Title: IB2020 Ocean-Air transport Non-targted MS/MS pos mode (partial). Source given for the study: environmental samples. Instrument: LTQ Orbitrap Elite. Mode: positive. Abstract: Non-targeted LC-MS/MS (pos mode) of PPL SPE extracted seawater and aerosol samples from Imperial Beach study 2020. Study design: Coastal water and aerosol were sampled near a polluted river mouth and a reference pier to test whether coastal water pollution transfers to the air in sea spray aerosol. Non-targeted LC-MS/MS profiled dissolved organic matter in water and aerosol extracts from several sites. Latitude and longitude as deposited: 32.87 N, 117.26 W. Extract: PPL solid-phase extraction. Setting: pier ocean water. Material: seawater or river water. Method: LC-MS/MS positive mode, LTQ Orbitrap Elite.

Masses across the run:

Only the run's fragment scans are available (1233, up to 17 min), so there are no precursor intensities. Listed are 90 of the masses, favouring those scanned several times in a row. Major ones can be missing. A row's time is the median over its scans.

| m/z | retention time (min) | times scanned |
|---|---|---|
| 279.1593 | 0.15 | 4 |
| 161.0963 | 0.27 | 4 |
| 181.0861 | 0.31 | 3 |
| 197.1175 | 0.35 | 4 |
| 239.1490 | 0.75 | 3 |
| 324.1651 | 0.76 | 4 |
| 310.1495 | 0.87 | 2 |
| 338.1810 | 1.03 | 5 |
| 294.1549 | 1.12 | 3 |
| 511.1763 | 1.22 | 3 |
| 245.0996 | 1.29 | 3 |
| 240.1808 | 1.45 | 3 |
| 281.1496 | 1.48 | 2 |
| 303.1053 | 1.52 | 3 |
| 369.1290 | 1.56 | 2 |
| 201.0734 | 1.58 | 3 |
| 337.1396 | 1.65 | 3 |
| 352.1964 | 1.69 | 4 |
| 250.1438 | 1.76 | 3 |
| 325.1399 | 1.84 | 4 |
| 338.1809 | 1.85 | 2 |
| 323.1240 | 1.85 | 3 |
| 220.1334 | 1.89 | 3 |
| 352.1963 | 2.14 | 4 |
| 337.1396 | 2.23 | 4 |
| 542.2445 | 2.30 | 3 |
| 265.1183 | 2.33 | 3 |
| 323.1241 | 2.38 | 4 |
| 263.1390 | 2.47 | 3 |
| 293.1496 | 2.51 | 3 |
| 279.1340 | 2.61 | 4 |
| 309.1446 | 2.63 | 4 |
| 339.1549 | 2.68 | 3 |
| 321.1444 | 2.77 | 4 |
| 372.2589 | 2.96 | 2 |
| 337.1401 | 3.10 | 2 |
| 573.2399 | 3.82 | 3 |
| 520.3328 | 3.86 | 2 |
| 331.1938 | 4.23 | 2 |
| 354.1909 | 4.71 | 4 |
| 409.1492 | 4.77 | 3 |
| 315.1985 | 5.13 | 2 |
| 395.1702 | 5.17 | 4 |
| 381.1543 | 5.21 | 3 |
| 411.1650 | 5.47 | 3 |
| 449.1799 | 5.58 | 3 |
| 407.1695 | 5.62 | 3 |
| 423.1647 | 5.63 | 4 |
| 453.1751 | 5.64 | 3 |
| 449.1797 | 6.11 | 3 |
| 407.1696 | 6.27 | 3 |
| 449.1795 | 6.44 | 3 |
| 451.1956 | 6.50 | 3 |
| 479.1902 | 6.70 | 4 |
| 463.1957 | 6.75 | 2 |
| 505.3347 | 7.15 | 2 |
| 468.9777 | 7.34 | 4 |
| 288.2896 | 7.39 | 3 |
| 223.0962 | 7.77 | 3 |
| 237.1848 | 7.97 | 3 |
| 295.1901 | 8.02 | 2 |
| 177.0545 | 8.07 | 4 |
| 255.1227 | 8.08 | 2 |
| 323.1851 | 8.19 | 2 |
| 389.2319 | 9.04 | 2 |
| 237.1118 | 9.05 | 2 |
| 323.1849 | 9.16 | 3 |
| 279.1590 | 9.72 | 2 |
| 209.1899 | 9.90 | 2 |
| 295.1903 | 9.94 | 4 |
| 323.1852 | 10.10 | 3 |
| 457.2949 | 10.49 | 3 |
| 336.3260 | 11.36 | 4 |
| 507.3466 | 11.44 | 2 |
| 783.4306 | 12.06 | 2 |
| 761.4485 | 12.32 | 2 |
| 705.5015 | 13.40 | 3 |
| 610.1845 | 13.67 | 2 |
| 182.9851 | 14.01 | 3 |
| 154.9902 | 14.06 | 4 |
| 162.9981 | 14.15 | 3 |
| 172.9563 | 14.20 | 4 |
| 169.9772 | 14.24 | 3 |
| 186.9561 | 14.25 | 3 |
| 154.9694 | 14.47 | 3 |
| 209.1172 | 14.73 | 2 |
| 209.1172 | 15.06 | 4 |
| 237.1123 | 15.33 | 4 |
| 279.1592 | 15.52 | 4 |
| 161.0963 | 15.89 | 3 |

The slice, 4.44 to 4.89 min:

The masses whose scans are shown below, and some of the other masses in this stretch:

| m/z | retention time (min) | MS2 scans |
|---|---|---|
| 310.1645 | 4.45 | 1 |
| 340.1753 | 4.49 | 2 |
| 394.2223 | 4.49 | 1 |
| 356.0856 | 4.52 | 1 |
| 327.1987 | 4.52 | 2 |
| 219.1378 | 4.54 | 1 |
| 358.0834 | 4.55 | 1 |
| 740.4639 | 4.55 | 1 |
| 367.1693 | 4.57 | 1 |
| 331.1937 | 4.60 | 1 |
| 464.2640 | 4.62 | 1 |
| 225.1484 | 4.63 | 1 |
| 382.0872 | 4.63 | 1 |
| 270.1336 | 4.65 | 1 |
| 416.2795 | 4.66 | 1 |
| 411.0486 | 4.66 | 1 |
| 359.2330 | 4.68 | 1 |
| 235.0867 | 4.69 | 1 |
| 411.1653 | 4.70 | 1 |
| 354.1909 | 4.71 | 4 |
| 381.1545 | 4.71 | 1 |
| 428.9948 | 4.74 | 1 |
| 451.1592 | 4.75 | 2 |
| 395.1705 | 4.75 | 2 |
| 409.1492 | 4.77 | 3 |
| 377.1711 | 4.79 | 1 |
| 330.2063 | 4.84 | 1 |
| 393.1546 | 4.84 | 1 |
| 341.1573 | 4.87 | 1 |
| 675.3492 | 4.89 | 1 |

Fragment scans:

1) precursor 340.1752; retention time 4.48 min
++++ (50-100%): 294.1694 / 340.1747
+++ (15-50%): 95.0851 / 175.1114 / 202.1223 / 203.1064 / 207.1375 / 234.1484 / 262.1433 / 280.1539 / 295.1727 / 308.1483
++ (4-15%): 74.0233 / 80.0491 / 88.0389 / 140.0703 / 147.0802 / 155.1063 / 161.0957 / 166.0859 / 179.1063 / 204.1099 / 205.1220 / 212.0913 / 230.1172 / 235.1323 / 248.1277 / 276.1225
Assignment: Likely formula C17H25NO6 ([M+H]+, ion C17H26NO6+). Estimated probability 0.98. Class: Carboxylic acids and derivatives.

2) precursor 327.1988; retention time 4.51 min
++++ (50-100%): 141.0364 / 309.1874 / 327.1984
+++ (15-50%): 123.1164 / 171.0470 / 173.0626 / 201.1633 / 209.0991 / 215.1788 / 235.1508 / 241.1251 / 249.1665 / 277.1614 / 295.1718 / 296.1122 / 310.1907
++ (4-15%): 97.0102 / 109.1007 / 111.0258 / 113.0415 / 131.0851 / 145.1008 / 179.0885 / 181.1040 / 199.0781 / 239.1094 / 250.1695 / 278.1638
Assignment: Assigned ions: 309.1874 C18H29O2S+, 277.1614 C17H25OS+, 173.0626 C8H13O2S+, 141.0364 C7H9OS+. Composition C18H31O3S+; not identified further. Estimated probability 0.97.

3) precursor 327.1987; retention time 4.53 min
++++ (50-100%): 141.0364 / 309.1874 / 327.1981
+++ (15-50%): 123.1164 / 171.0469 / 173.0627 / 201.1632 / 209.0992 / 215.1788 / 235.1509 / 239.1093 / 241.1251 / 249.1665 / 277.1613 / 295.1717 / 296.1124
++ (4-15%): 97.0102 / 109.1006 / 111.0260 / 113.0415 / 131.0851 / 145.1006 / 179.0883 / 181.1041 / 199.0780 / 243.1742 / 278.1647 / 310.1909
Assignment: Composition C18H31O3S+; not identified further. Estimated probability 0.97.

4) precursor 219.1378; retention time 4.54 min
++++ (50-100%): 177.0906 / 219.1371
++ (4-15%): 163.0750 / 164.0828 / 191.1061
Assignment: Fragment formulas: 191.1061 C12H15O2+, 177.0906 C11H13O2+, 163.0750 C10H11O2+. Composition C14H19O2+; not identified further. Estimated probability 0.99.

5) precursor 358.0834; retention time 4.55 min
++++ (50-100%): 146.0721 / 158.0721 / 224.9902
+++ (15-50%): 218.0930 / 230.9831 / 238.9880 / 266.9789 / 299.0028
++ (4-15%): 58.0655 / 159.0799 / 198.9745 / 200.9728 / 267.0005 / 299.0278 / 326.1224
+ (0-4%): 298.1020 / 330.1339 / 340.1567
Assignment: Probably not a sample metabolite as such: calcium adduct ion, CaC10H24NO8S+. Estimated probability 0.54.

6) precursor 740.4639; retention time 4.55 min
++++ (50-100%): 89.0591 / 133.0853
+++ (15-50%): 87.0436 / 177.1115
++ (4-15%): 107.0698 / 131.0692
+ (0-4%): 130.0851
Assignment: Fragments: 133.0853 C6H13O3+, 89.0591 C4H9O2+. [M+NH4]+ of C32H66O17, probably HO-PEG16-OH, OCCOCCOCCOCCOCCOCCOCCOCCOCCOCCOCCOCCOCCOCCOCCOCCO. Estimated probability 0.82. Class: Organooxygen compounds.
Ranked candidates for C32H66O17 [M+NH4]+: HO-PEG16-OH, OCCOCCOCCOCCOCCOCCOCCOCCOCCOCCOCCOCCOCCOCCOCCOCCO: 82%; something else: 18%

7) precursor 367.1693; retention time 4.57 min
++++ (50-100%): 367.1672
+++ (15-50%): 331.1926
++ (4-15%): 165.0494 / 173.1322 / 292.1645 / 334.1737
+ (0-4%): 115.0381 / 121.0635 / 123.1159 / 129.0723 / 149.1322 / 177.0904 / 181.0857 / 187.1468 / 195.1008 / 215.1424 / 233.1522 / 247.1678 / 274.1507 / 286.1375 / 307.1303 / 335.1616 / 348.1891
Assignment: Precursor loses HCl to 331.1926. By mass alone: 173.1322 C13H17+, 149.1322 C11H17+, 123.1159 C9H15+, 115.0381 C5H7O3+.

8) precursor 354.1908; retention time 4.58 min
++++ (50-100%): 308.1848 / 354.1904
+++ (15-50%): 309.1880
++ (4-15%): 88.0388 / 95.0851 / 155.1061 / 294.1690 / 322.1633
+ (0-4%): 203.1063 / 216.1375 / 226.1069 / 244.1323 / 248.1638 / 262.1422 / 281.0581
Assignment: Fragments: 322.1633 C17H24NO5+, 308.1848 C17H26NO4+, 294.1690 C16H24NO4+, 155.1061 C9H15O2+, 95.0851 C7H11+, 88.0388 C3H6NO2+. Likely formula C18H27NO6 ([M+H]+, ion C18H28NO6+). Estimated probability 0.93.

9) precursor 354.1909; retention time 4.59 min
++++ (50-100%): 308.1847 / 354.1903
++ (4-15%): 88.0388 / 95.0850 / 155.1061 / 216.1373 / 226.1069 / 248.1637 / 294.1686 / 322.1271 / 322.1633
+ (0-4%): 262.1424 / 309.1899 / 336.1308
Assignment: Likely formula C18H27NO6 ([M+H]+, ion C18H28NO6+). Estimated probability 0.94.

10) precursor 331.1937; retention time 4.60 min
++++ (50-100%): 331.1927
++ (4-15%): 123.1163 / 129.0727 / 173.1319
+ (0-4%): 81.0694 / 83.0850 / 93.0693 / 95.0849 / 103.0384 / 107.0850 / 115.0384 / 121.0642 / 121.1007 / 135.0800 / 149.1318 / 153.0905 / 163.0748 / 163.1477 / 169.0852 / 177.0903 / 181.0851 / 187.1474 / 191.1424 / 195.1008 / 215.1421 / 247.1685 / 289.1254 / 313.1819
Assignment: Formula candidates: C17H31O4S+, score 0.70. Top candidate: [M+H]+ of C17H30O4S. If C17H31O4S+: assigned product ions: 173.1319 C13H17+, 163.0748 C10H11O2+, 129.0727 C7H13S+, 123.1163 C9H15+. Precursor loses H2O to 313.1819.

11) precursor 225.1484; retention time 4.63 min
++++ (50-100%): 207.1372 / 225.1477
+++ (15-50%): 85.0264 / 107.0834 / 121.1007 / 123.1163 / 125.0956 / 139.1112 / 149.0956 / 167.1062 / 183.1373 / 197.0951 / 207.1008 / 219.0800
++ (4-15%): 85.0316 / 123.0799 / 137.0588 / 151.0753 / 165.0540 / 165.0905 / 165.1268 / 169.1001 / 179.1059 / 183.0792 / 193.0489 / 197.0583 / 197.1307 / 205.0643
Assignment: Assigned ions: 207.1372 C13H19O2+, 167.1062 C10H15O2+, 139.1112 C9H15O+, 123.1163 C9H15+. Likely formula C13H20O3 ([M+H]+, ion C13H21O3+). Estimated probability 0.90.

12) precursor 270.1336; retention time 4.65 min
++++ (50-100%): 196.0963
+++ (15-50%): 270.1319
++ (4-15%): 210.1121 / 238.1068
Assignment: Assigned ions: 238.1068 C12H16NO4+, 210.1121 C11H16NO3+, 196.0963 C10H14NO3+. Composition C13H20NO5+; not identified further. Estimated probability 1.00.

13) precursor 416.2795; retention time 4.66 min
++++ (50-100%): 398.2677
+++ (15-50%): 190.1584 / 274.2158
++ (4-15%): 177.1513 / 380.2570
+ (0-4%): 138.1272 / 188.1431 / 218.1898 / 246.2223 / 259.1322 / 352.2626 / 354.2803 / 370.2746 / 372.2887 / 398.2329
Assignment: Likely formula C25H37NO4 ([M+H]+, ion C25H38NO4+). Estimated probability 0.91.
Ranked candidates for C25H37NO4 [M+H]+: Cytochrysin B, CC1=CC2C=C(C)C(C)C3C(CC(C)C)NC(=O)C23OC(=O)C=CC(O)CC(C)C1: 7%; Phomacin C, CC1=CC2C=C(C)C(C)C3C(CC(C)C)NC(=O)C23C(=O)C=CC(O)CC(CO)C1: 5%; something else: 88%

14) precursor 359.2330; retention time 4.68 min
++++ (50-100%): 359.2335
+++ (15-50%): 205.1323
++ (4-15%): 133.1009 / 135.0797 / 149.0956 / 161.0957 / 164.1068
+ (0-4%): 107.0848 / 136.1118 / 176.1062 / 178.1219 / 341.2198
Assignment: Likely formula C21H30N2O3 ([M+H]+, ion C21H31N2O3+). Estimated probability 0.73.

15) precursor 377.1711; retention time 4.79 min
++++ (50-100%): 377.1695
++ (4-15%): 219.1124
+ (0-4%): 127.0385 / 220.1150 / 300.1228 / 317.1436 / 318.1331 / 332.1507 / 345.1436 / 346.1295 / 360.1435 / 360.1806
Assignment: Tentative composition C19H25N2O6+. A better scan would help confirm this. Estimated probability 0.69.

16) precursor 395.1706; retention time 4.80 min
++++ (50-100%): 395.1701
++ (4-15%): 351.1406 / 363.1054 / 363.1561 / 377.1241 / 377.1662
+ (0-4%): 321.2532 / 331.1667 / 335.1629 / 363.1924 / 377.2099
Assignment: Composition C20H27O8+; not identified further. A better scan would help confirm this.

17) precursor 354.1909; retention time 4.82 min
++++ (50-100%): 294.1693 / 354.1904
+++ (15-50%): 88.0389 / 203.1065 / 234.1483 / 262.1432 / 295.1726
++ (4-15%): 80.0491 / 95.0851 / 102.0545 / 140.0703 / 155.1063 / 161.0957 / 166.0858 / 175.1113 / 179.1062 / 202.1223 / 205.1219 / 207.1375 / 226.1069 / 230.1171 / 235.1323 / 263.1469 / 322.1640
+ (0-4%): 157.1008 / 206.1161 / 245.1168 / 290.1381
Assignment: Fragments: 294.1693 C16H24NO4+, 262.1432 C15H20NO3+, 234.1483 C14H20NO2+, 203.1065 C13H15O2+, 202.1223 C13H16NO+, 88.0389 C3H6NO2+. Likely formula C18H27NO6 ([M+H]+, ion C18H28NO6+). Estimated probability 0.95.
Ranked candidates for C18H27NO6 [M+H]+: COC(=O)CC1C(C(C)=CC=CC(C)C(=O)OC)CNC1C(=O)OC (in silico): 14%; something else: 86%

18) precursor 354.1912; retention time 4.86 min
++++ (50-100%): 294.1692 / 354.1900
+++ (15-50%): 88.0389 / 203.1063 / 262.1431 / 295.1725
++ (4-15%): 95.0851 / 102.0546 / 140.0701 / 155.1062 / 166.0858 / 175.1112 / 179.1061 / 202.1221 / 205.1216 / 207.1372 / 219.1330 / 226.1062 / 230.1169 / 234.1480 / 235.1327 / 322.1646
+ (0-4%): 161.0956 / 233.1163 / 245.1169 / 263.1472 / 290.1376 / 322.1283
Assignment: Assigned ions: 294.1692 C16H24NO4+, 262.1431 C15H20NO3+. Likely formula C18H27NO6 ([M+H]+, ion C18H28NO6+). Estimated probability 0.94.
Ranked candidates for C18H27NO6 [M+H]+: COC(=O)CC1C(C(C)=CC=CC(C)C(=O)OC)CNC1C(=O)OC (in silico): 14%; something else: 86%

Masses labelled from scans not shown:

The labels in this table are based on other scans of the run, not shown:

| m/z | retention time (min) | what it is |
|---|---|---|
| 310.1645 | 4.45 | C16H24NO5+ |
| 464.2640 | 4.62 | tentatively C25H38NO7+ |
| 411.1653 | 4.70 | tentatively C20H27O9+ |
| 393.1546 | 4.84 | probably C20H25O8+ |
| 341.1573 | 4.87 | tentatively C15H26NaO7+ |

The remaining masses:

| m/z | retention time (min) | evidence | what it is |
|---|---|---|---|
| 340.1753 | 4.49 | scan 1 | probably C17H25NO6 [M+H]+ |
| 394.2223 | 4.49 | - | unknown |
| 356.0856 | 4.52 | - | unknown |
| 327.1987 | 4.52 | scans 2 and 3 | C18H31O3S+ |
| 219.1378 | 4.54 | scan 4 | C14H19O2+ |
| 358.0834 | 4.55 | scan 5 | probably a calcium adduct ion |
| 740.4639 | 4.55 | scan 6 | likely HO-PEG16-OH, C32H66O17 [M+NH4]+, usually a lab contaminant |
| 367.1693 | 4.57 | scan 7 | unknown |
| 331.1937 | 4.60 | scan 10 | unknown |
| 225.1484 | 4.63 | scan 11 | probably C13H20O3 [M+H]+ |
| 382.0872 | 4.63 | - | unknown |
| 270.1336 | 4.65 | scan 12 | C13H20NO5+ |
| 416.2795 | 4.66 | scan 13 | probably C25H37NO4 [M+H]+ |
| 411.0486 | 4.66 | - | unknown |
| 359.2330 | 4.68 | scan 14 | probably C21H30N2O3 [M+H]+ |
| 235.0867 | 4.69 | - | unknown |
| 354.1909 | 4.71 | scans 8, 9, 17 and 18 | probably C18H27NO6 [M+H]+ |
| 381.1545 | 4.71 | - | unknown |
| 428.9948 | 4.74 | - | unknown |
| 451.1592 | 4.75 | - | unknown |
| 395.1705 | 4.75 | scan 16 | probably C20H27O8+ |
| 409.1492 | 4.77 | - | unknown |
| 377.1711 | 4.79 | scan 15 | tentatively C19H25N2O6+ |
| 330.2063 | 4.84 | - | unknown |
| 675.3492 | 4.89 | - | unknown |